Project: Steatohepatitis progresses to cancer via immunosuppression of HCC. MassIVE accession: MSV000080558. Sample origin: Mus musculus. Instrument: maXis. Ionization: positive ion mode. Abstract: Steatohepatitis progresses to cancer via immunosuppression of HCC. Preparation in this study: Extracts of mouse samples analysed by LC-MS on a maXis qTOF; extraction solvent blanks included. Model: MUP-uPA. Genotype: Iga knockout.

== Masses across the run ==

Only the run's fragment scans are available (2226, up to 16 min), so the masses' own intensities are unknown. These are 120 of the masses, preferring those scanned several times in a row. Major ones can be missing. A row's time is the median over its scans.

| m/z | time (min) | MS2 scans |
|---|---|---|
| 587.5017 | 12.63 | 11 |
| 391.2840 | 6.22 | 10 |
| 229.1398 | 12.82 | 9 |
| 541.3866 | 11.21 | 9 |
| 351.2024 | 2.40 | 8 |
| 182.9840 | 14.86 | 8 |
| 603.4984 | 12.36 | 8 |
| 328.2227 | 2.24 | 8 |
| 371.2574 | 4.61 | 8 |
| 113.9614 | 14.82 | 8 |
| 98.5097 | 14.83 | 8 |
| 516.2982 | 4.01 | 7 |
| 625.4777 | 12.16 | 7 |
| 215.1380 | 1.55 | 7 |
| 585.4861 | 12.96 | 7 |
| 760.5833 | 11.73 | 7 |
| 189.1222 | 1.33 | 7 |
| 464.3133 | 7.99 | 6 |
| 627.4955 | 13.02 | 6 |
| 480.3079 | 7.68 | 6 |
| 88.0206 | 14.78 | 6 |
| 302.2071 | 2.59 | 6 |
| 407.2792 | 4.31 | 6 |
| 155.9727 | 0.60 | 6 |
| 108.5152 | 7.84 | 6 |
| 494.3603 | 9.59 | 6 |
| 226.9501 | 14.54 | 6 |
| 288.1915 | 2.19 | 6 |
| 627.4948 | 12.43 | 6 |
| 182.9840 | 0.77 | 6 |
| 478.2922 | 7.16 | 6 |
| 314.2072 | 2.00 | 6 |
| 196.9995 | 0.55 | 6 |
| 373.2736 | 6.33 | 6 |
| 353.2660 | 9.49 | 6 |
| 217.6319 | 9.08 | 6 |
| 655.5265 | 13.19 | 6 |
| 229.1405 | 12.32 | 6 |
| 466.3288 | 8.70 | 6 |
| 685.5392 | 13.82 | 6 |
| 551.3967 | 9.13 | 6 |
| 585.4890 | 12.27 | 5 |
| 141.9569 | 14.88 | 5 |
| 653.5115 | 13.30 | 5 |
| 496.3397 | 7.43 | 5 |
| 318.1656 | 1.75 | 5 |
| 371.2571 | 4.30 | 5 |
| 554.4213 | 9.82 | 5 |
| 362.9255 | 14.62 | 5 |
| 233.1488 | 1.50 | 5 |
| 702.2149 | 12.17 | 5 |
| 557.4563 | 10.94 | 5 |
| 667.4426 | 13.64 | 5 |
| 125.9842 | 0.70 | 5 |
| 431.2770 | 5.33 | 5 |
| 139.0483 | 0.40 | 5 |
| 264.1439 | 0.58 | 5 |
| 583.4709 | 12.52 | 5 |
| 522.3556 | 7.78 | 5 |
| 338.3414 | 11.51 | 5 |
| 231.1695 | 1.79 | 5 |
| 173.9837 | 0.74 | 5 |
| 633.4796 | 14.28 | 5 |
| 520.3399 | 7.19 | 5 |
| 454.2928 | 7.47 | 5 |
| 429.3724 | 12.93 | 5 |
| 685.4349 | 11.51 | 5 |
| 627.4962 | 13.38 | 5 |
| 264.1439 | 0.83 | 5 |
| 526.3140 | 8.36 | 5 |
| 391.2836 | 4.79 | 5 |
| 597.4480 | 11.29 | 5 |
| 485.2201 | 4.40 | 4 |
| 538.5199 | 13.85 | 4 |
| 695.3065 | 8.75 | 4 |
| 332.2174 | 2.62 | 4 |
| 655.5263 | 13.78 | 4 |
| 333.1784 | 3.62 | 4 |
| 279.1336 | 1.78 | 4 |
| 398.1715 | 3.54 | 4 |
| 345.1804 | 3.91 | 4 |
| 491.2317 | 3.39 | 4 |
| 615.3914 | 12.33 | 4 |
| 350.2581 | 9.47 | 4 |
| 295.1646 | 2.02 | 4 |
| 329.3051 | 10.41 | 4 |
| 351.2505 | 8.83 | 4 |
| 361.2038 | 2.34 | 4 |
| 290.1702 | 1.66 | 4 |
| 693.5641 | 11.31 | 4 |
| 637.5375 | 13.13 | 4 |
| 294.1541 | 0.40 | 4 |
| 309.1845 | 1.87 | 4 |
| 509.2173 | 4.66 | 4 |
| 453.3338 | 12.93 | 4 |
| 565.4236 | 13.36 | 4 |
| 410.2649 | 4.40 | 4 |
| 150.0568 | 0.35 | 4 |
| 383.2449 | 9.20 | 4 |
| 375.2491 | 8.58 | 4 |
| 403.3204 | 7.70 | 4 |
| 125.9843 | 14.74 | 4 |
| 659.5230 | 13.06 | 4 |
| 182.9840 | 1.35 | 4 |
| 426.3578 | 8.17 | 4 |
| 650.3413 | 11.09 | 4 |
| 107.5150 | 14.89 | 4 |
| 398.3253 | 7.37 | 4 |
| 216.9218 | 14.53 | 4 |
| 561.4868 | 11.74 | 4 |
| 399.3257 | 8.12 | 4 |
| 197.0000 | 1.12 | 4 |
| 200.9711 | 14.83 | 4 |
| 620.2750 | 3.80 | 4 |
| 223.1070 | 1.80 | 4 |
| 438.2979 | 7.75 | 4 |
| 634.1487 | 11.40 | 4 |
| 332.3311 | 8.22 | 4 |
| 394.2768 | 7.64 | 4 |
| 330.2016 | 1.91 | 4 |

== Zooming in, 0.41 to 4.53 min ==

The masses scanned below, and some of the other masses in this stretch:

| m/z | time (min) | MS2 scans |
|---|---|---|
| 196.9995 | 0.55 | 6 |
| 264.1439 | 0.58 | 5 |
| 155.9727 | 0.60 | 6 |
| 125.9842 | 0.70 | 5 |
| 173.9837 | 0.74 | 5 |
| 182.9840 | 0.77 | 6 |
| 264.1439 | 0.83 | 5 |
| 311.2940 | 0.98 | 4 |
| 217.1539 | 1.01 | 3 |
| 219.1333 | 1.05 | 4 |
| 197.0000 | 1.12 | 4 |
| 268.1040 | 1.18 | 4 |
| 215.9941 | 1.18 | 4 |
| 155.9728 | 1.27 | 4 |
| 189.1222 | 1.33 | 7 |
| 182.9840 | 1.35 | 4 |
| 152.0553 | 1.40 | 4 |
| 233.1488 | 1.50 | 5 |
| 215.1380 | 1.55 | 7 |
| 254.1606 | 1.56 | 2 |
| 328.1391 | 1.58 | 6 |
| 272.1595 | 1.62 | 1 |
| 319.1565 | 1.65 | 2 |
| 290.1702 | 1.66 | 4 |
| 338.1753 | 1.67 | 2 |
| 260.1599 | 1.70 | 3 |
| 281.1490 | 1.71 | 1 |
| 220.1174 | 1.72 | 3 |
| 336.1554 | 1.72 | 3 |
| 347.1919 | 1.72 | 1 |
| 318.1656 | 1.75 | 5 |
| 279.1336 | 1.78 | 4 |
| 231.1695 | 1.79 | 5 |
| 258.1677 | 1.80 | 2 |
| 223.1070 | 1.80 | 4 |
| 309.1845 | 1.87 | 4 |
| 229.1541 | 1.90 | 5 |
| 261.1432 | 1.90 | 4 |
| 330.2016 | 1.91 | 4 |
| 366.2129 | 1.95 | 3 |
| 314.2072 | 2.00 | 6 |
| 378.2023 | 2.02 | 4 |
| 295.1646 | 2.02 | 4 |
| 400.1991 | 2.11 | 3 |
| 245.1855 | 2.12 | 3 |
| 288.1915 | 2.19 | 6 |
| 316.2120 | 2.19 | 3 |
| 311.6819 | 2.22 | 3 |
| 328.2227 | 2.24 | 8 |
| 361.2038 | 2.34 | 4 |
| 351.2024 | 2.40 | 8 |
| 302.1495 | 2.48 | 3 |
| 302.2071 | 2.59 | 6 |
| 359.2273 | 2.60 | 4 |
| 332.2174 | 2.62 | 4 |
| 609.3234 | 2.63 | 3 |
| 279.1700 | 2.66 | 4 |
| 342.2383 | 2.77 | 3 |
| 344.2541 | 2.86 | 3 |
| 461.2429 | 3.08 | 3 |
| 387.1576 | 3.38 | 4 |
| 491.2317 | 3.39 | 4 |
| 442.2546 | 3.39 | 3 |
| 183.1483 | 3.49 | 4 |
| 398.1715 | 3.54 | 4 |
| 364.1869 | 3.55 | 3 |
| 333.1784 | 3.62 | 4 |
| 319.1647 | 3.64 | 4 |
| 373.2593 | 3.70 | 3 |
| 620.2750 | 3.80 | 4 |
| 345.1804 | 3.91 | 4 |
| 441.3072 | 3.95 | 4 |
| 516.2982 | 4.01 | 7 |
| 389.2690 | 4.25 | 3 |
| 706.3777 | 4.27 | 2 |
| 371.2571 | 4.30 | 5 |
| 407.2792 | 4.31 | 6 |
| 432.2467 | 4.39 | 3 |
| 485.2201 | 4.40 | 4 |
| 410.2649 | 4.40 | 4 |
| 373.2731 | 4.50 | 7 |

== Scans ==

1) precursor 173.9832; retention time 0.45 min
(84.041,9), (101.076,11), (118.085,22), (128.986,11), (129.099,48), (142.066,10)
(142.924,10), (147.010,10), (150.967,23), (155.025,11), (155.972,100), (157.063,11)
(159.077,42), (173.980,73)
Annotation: Reads as inorganic or metal-containing ion. This scan alone may not settle the call.

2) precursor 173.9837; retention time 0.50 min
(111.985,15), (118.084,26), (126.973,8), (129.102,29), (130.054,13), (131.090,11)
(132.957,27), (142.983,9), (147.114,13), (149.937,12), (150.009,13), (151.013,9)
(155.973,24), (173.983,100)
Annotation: Reads as inorganic or metal-containing ion. This scan alone may not settle the call.

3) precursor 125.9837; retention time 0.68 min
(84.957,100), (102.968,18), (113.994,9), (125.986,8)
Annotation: Reads as inorganic or metal-containing ion. This scan alone may not settle the call.

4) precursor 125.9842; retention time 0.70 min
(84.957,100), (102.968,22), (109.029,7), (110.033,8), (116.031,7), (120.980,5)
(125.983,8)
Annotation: Probably not a sample metabolite as such: calcium adduct ion, CaC3H4NO2+.

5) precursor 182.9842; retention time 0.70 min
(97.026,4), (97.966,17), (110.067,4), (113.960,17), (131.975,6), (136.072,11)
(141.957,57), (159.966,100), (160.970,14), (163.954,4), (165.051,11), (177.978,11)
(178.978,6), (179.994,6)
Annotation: Reads as inorganic or metal-containing ion.

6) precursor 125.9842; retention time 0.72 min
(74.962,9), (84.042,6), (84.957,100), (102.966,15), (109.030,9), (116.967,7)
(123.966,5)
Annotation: Probably not a sample metabolite as such: calcium adduct ion, CaC3H4NO2+.

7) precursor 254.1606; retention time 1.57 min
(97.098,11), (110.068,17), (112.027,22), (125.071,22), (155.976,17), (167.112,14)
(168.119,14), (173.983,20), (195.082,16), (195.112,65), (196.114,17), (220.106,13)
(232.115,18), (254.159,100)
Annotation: The ion is C11H20N5O2+. This scan alone may not settle the call.

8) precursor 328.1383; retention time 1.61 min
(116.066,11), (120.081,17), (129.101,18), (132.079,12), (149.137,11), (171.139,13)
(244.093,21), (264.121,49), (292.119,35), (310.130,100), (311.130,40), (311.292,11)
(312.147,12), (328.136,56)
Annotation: The ion is C15H22NO7+. This scan alone may not settle the call.
Peak formulas, by exact mass:
  120.081 = C8H10N+
  132.079 = C9H10N+
  171.139 = C10H19O2+
  264.121 = C14H18NO4+ (loss of CH2O2 + H2O)
  292.119 = C15H18NO5+ (loss of 2 H2O)
  310.130 = C15H20NO6+ (loss of H2O)
  328.136 = C15H22NO7+ (precursor)

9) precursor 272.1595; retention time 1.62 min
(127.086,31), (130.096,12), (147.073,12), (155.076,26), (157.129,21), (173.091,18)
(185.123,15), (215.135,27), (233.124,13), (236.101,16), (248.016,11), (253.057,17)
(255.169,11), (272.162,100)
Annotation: Ion formula probably C12H22N3O4+. This scan alone may not settle the call.

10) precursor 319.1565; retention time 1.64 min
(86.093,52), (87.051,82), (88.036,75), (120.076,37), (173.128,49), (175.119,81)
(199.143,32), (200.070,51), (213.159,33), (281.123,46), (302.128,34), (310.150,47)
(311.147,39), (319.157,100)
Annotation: Ion formula probably C18H23O5+. The call may need more than this one scan. Much of the strong signal is not assigned to this ion.

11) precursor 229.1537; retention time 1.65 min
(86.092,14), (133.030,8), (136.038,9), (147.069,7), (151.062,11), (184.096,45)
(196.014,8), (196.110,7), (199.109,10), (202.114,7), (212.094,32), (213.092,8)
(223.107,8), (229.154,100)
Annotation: The ion is C11H21N2O3+. This scan alone may not settle the call.

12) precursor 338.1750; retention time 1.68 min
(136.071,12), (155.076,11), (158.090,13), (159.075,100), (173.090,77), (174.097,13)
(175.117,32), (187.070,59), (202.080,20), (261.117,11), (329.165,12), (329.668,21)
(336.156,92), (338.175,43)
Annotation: Ion formula probably C21H24NO3+. This scan alone may not settle the call. Much of the strong signal is not assigned to this ion.

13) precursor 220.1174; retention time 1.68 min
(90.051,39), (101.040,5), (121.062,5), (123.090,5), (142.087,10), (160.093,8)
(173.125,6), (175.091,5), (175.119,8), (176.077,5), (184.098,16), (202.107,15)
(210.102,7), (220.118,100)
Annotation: The ion is C9H18NO5+.

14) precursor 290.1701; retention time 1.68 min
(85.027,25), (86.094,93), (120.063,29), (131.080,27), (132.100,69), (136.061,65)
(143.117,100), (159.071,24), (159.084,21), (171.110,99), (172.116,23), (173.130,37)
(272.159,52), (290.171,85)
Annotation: Ion C12H24N3O5+, likely [M+H]+ of C12H23N3O5; structure open.

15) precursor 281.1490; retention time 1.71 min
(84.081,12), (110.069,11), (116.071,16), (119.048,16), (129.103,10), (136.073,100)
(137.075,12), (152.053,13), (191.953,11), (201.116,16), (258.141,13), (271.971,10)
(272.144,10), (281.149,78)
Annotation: Ion C14H21N2O4+, likely [M+H]+ of C14H20N2O4; structure open. Class: Carboxylic acids and derivatives.
Peak formulas, by exact mass:
  84.081 = C5H10N+
  116.071 = C5H10NO2+
  119.048 = C8H7O+
  129.103 = C6H13N2O+
  281.149 = C14H21N2O4+ (precursor)

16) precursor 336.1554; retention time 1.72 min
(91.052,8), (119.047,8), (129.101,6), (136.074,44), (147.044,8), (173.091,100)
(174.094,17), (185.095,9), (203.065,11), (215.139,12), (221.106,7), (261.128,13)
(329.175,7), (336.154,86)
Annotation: Ion C16H22N3O5+, likely [M+H]+ of C16H21N3O5; structure open.
Ranked candidates for C16H21N3O5 [M+H]+:
  0.38 Tyr-Pro-Gly, NC(Cc1ccc(O)cc1)C(=O)N1CCCC1C(=O)NCC(=O)O
  0.62 something else
Peak formulas, by exact mass:
  91.052 = C2H7N2O2+
  119.047 = C3H7N2O3+
  129.101 = C6H13N2O+
  136.074 = C8H10NO+
  147.044 = C9H7O2+
  173.091 = C7H13N2O3+
  185.095 = C13H13O+
  203.065 = C7H11N2O5+
  215.139 = C10H19N2O3+
  221.106 = C15H13N2+
  336.154 = C16H22N3O5+ (precursor)

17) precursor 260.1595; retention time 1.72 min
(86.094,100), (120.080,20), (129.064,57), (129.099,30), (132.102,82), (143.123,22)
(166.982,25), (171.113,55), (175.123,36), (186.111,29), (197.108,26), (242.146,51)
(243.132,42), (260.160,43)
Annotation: Ion C11H22N3O4+, likely [M+H]+ of C11H21N3O4; structure open.

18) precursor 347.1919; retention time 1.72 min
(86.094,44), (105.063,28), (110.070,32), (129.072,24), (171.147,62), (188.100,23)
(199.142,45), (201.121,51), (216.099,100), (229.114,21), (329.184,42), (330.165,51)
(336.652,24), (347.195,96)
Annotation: Ion formula probably C14H27N4O6+. This scan alone may not settle the call.
Ranked candidates:
  0.10 Ser-Gln-Leu, CC(C)CC(NC(=O)C(CCC(N)=O)NC(=O)C(N)CO)C(=O)O as [M+H]+
  0.04 Ser-Gln-Ile, CCC(C)C(NC(=O)C(CCC(N)=O)NC(=O)C(N)CO)C(=O)O as [M+H]+
  0.03 COC(=O)C=CC(=O)NCC(NC(=O)C(N)CC(C)C)C(=O)O as [M+NH4]+
  0.83 something else
Peak formulas, by exact mass:
  110.070 = C5H8N3+
  199.142 = C10H19N2O2+
  201.121 = C9H17N2O3+
  216.099 = C8H14N3O4+
  229.114 = C5H17N4O6+
  329.184 = C14H25N4O5+ (loss of H2O)
  330.165 = C14H24N3O6+ (loss of NH3)
  347.195 = C14H27N4O6+ (precursor)

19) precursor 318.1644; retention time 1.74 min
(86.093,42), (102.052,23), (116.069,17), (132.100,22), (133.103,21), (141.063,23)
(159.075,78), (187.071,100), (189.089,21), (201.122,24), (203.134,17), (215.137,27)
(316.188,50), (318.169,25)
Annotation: Ion C13H24N3O6+, likely [M+H]+ of C13H23N3O6; structure open. This scan alone may not settle the call.
Ranked candidates for C13H23N3O6 [M+H]+:
  0.06 Asp-Ala-Leu, CC(C)CC(NC(=O)C(C)NC(=O)C(N)CC(=O)O)C(=O)O
  0.04 Asp-Ala-Ile, CCC(C)C(NC(=O)C(C)NC(=O)C(N)CC(=O)O)C(=O)O
  0.90 something else
Peak formulas, by exact mass:
  116.069 = C5H10NO2+
  132.100 = C6H14NO2+
  159.075 = C6H11N2O3+
  187.071 = C7H11N2O4+
  201.122 = C9H17N2O3+
  215.137 = C10H19N2O3+
  318.169 = C13H24N3O6+ (precursor)

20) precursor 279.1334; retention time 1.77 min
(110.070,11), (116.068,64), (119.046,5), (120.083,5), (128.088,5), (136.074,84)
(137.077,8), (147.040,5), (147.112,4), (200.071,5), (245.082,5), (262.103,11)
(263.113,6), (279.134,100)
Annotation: The ion is C14H19N2O4+. This scan alone may not settle the call.

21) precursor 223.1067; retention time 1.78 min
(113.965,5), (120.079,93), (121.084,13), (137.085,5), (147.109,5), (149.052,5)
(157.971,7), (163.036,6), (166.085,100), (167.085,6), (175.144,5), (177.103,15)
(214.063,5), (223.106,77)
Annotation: Likely Glycyl-phenylalanine, NCC(=O)NC(Cc1ccccc1)C(=O)O or a close isomer (C11H14N2O3, [M+H]+). Class: Carboxylic acids and derivatives.
Peak formulas, by exact mass:
  166.085 = C9H12NO2+ (loss of C2H3NO)
  177.103 = C10H13N2O+ (loss of CH2O2)
  223.106 = C11H15N2O3+ (precursor)

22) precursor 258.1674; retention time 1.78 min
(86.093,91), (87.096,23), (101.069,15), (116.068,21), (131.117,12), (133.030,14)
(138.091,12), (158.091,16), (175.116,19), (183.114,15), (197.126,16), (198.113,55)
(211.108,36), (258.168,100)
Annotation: Ion formula probably C13H24NO4+. The call may need more than this one scan.

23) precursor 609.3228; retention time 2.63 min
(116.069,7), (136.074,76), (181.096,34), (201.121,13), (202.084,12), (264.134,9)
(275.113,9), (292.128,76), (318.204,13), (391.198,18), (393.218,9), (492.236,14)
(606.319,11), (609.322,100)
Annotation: Ion C28H45N6O9+, likely [M+H]+ of C28H44N6O9; structure open. Class: Carboxylic acids and derivatives. This scan alone may not settle the call.
Ranked candidates for C28H44N6O9 [M+H]+:
  0.08 CC(C)C(NC(=O)C(NC(=O)C(NC(=O)C(CCC(N)=O)NC(=O)C(N)Cc1ccc(O)cc1)C(C)C)C(C)O)C(=O)O (in silico)
  0.03 CC(C)C(NC(=O)C(CCC(N)=O)NC(=O)C(N)Cc1ccc(O)cc1)C(=O)NC(C(=O)NC(C(=O)O)C(C)O)C(C)C (in silico)
  0.89 something else
Peak formulas, by exact mass:
  264.134 = C13H18N3O3+
  292.128 = C14H18N3O4+
  492.236 = C24H34N3O8+
  609.322 = C28H45N6O9+ (precursor)

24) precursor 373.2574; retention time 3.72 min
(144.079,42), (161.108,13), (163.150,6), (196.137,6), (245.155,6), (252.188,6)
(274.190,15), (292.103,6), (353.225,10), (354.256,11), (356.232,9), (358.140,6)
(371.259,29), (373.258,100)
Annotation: Mass differences fit NH3 to 356.232. Low-mass fragments fit 163.150 C12H19+.

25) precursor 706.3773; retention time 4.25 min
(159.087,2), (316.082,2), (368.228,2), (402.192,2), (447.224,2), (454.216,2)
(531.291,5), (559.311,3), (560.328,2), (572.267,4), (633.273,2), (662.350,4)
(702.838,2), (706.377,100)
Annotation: Ion C36H53N5NaO8+, likely [M+Na]+ of C36H53N5O8; structure open. Another ion of the same compound would help confirm this.
Peak formulas, by exact mass:
  159.087 = C5H11N4O2+
  706.377 = C36H53N5NaO8+ (precursor)

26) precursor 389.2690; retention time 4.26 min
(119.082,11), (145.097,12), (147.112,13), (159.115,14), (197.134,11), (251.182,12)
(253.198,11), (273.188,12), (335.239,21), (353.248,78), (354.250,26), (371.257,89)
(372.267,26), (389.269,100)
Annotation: The ion is C24H37O4+. Class: Steroids and steroid derivatives.
Ranked candidates for C24H36O4 [M+H]+:
  0.07 3,12-Diketocholanic acid, CC(CCC(=O)O)C1CCC2C3CCC4CC(=O)CCC4(C)C3CC(=O)C12C
  0.03 3,6-Diketocholanic acid, CC(CCC(=O)O)C1CCC2C3CC(=O)C4CC(=O)CCC4(C)C3CCC12C
  0.90 something else
Peak formulas, by exact mass:
  197.134 = C15H17+
  335.239 = C24H31O+ (loss of 3 H2O)
  353.248 = C24H33O2+ (loss of 2 H2O)
  371.257 = C24H35O3+ (loss of H2O)

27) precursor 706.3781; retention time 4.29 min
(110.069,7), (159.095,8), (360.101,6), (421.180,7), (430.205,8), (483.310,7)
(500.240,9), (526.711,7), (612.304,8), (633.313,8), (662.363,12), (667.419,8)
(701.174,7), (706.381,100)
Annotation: Ion C36H53N5NaO8+, likely [M+Na]+ of C36H53N5O8; structure open. Class: Carboxylic acids and derivatives. Another ion of the same compound would help confirm this.
Peak formulas, by exact mass:
  110.069 = C3H9N3Na+
  633.313 = C34H46N2NaO8+ (loss of C2H7N3)
  706.381 = C36H53N5NaO8+ (precursor)

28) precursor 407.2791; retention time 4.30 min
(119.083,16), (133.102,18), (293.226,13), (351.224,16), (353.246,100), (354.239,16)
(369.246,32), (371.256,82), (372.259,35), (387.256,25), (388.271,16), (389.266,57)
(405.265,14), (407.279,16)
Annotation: The ion is C24H39O5+.
Peak formulas, by exact mass:
  133.102 = C10H13+
  293.226 = C22H29+
  353.246 = C24H33O2+ (loss of 3 H2O)
  371.256 = C24H35O3+ (loss of 2 H2O)
  389.266 = C24H37O4+ (loss of H2O)
  407.279 = C24H39O5+ (precursor)

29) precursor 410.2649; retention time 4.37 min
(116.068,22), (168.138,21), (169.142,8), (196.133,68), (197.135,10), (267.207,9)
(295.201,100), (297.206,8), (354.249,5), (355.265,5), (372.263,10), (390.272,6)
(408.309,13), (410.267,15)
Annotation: Ion C21H36N3O5+, likely [M+H]+ of C21H35N3O5; structure open. Class: Carboxylic acids and derivatives.
Peak formulas, by exact mass:
  168.138 = C10H18NO+
  196.133 = C11H18NO2+
  267.207 = C15H27N2O2+
  295.201 = C16H27N2O3+
  410.267 = C21H36N3O5+ (precursor)

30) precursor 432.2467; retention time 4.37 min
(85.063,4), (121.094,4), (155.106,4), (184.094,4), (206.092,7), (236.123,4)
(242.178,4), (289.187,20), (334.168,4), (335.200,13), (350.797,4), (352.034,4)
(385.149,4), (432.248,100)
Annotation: Elutes with scan 29, and the two masses fit one molecule, C21H35N3O5, as [M+H]+ there and [M+Na]+ here. That would make the ion C21H35N3NaO5+.
Peak formulas, by exact mass:
  155.106 = C9H15O2+
  289.187 = C15H26N2NaO2+
  334.168 = C18H24NO5+
  432.248 = C21H35N3NaO5+ (precursor)

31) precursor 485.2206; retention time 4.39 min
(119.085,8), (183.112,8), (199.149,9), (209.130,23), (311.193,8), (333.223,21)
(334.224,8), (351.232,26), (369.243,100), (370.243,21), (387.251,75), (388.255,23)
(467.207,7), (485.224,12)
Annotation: The ion is C24H37O8S+.
Peak formulas, by exact mass:
  119.085 = C9H11+
  199.149 = C15H19+
  209.130 = C16H17+
  333.223 = C21H33OS+
  351.232 = C21H35O2S+
  369.243 = C21H37O3S+
  387.251 = C24H35O4+ (loss of H2O4S)
  467.207 = C24H35O7S+ (loss of H2O)
  485.224 = C24H37O8S+ (precursor)

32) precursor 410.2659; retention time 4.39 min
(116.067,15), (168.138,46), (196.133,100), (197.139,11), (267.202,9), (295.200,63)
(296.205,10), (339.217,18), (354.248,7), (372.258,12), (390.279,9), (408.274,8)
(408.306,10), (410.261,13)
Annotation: Ion C21H36N3O5+, likely [M+H]+ of C21H35N3O5; structure open. Class: Carboxylic acids and derivatives.
Peak formulas, by exact mass:
  168.138 = C10H18NO+
  196.133 = C11H18NO2+
  295.200 = C16H27N2O3+
  339.217 = C19H31O5+ (loss of C2H5N3)
  410.261 = C21H36N3O5+ (precursor)

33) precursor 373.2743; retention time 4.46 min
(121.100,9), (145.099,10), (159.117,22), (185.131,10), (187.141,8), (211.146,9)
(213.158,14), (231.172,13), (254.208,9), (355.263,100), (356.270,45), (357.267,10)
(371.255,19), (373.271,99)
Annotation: The ion is C24H37O3+. Class: Steroids and steroid derivatives.
Peak formulas, by exact mass:
  121.100 = C9H13+
  159.117 = C12H15+
  185.131 = C14H17+
  211.146 = C16H19+
  231.172 = C16H23O+
  355.263 = C24H35O2+ (loss of H2O)
  373.271 = C24H37O3+ (precursor)

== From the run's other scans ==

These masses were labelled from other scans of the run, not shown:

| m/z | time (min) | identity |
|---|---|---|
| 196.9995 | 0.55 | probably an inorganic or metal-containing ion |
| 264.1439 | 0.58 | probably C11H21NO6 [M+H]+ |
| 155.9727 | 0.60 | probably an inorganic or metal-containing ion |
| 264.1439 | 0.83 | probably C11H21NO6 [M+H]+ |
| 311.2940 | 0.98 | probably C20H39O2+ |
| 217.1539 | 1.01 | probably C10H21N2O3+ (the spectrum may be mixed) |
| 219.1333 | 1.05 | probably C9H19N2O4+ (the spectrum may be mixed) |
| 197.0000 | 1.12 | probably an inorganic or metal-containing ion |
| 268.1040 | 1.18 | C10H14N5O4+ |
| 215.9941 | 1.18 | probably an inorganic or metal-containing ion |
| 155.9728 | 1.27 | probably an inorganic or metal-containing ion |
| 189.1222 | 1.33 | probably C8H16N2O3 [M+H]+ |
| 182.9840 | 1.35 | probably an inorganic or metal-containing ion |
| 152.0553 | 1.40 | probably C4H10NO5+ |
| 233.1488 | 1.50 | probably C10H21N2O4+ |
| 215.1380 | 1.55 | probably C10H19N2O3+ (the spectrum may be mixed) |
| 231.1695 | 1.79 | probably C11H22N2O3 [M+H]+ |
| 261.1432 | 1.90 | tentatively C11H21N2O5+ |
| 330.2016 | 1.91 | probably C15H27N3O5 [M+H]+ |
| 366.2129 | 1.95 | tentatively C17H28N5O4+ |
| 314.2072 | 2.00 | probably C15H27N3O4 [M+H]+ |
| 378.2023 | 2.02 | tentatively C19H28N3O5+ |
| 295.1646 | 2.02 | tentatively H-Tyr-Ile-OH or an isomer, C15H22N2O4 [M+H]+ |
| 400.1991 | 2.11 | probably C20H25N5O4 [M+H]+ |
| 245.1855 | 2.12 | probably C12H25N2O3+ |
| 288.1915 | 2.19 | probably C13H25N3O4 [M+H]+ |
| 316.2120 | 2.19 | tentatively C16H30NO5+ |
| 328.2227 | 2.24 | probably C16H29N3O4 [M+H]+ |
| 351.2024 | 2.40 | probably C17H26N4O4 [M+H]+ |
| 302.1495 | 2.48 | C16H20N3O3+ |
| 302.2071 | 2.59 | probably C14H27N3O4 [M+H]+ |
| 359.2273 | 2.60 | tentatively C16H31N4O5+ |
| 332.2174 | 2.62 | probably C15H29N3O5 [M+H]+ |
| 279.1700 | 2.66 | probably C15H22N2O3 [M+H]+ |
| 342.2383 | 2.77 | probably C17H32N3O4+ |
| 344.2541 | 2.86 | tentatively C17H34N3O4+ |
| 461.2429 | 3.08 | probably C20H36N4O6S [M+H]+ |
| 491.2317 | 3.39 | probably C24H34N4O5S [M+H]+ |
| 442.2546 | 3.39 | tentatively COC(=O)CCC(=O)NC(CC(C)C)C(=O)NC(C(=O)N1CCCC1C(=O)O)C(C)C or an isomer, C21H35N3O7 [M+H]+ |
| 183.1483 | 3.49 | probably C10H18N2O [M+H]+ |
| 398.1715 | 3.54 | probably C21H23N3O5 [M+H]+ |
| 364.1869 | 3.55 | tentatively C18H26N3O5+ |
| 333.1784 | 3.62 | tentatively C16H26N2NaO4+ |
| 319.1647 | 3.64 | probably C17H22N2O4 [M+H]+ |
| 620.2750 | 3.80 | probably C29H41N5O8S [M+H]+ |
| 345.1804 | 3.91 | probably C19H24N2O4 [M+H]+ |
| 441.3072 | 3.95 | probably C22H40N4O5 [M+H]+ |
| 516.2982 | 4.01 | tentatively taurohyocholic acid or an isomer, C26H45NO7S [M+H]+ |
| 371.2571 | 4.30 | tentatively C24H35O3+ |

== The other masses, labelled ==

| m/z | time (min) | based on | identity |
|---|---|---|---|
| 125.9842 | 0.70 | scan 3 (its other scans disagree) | probably an inorganic or metal-containing ion |
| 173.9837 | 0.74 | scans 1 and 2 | probably an inorganic or metal-containing ion |
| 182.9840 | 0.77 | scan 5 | probably an inorganic or metal-containing ion |
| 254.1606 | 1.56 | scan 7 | probably C11H20N5O2+ |
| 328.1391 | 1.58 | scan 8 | probably C15H22NO7+ |
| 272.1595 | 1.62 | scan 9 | tentatively C12H22N3O4+ |
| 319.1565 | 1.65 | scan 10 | tentatively C18H23O5+ (the spectrum may be mixed) |
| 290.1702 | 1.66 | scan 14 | probably C12H23N3O5 [M+H]+ |
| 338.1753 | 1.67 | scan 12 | tentatively C21H24NO3+ (the spectrum may be mixed) |
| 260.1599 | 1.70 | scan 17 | probably C11H21N3O4 [M+H]+ |
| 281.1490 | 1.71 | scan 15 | probably C14H20N2O4 [M+H]+ |
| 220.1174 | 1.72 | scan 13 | probably C9H18NO5+ |
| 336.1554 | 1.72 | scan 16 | probably C16H21N3O5 [M+H]+ |
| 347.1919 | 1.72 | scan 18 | tentatively C14H27N4O6+ |
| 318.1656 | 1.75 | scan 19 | probably C13H23N3O6 [M+H]+ |
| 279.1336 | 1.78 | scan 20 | probably C14H19N2O4+ |
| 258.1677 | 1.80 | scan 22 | tentatively C13H24NO4+ |
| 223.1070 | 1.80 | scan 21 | likely Glycyl-phenylalanine or an isomer, C11H14N2O3 [M+H]+ |
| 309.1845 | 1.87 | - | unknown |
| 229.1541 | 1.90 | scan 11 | probably C11H21N2O3+ |
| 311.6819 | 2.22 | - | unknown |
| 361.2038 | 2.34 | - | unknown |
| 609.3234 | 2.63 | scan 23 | probably C28H44N6O9 [M+H]+ |
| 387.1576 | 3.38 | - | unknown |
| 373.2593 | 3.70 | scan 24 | unknown |
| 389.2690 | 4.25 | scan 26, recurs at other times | C24H37O4+ (perhaps background, or a peak's tail) |
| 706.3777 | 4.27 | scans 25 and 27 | probably C36H53N5O8 [M+Na]+ |
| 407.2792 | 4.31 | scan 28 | C24H39O5+ |
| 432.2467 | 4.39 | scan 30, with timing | probably [M+Na]+ of the molecule that gives 410.2649 (C21H35N3O5) |
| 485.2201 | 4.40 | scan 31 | C24H37O8S+ |
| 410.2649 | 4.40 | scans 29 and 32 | probably C21H35N3O5 [M+H]+ |
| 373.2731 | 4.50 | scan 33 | C24H37O3+ |

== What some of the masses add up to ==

- At 4.40 min, 2 masses probably come from one molecule, C21H35N3O5: 410.2649 [M+H]+ and 432.2467 [M+Na]+.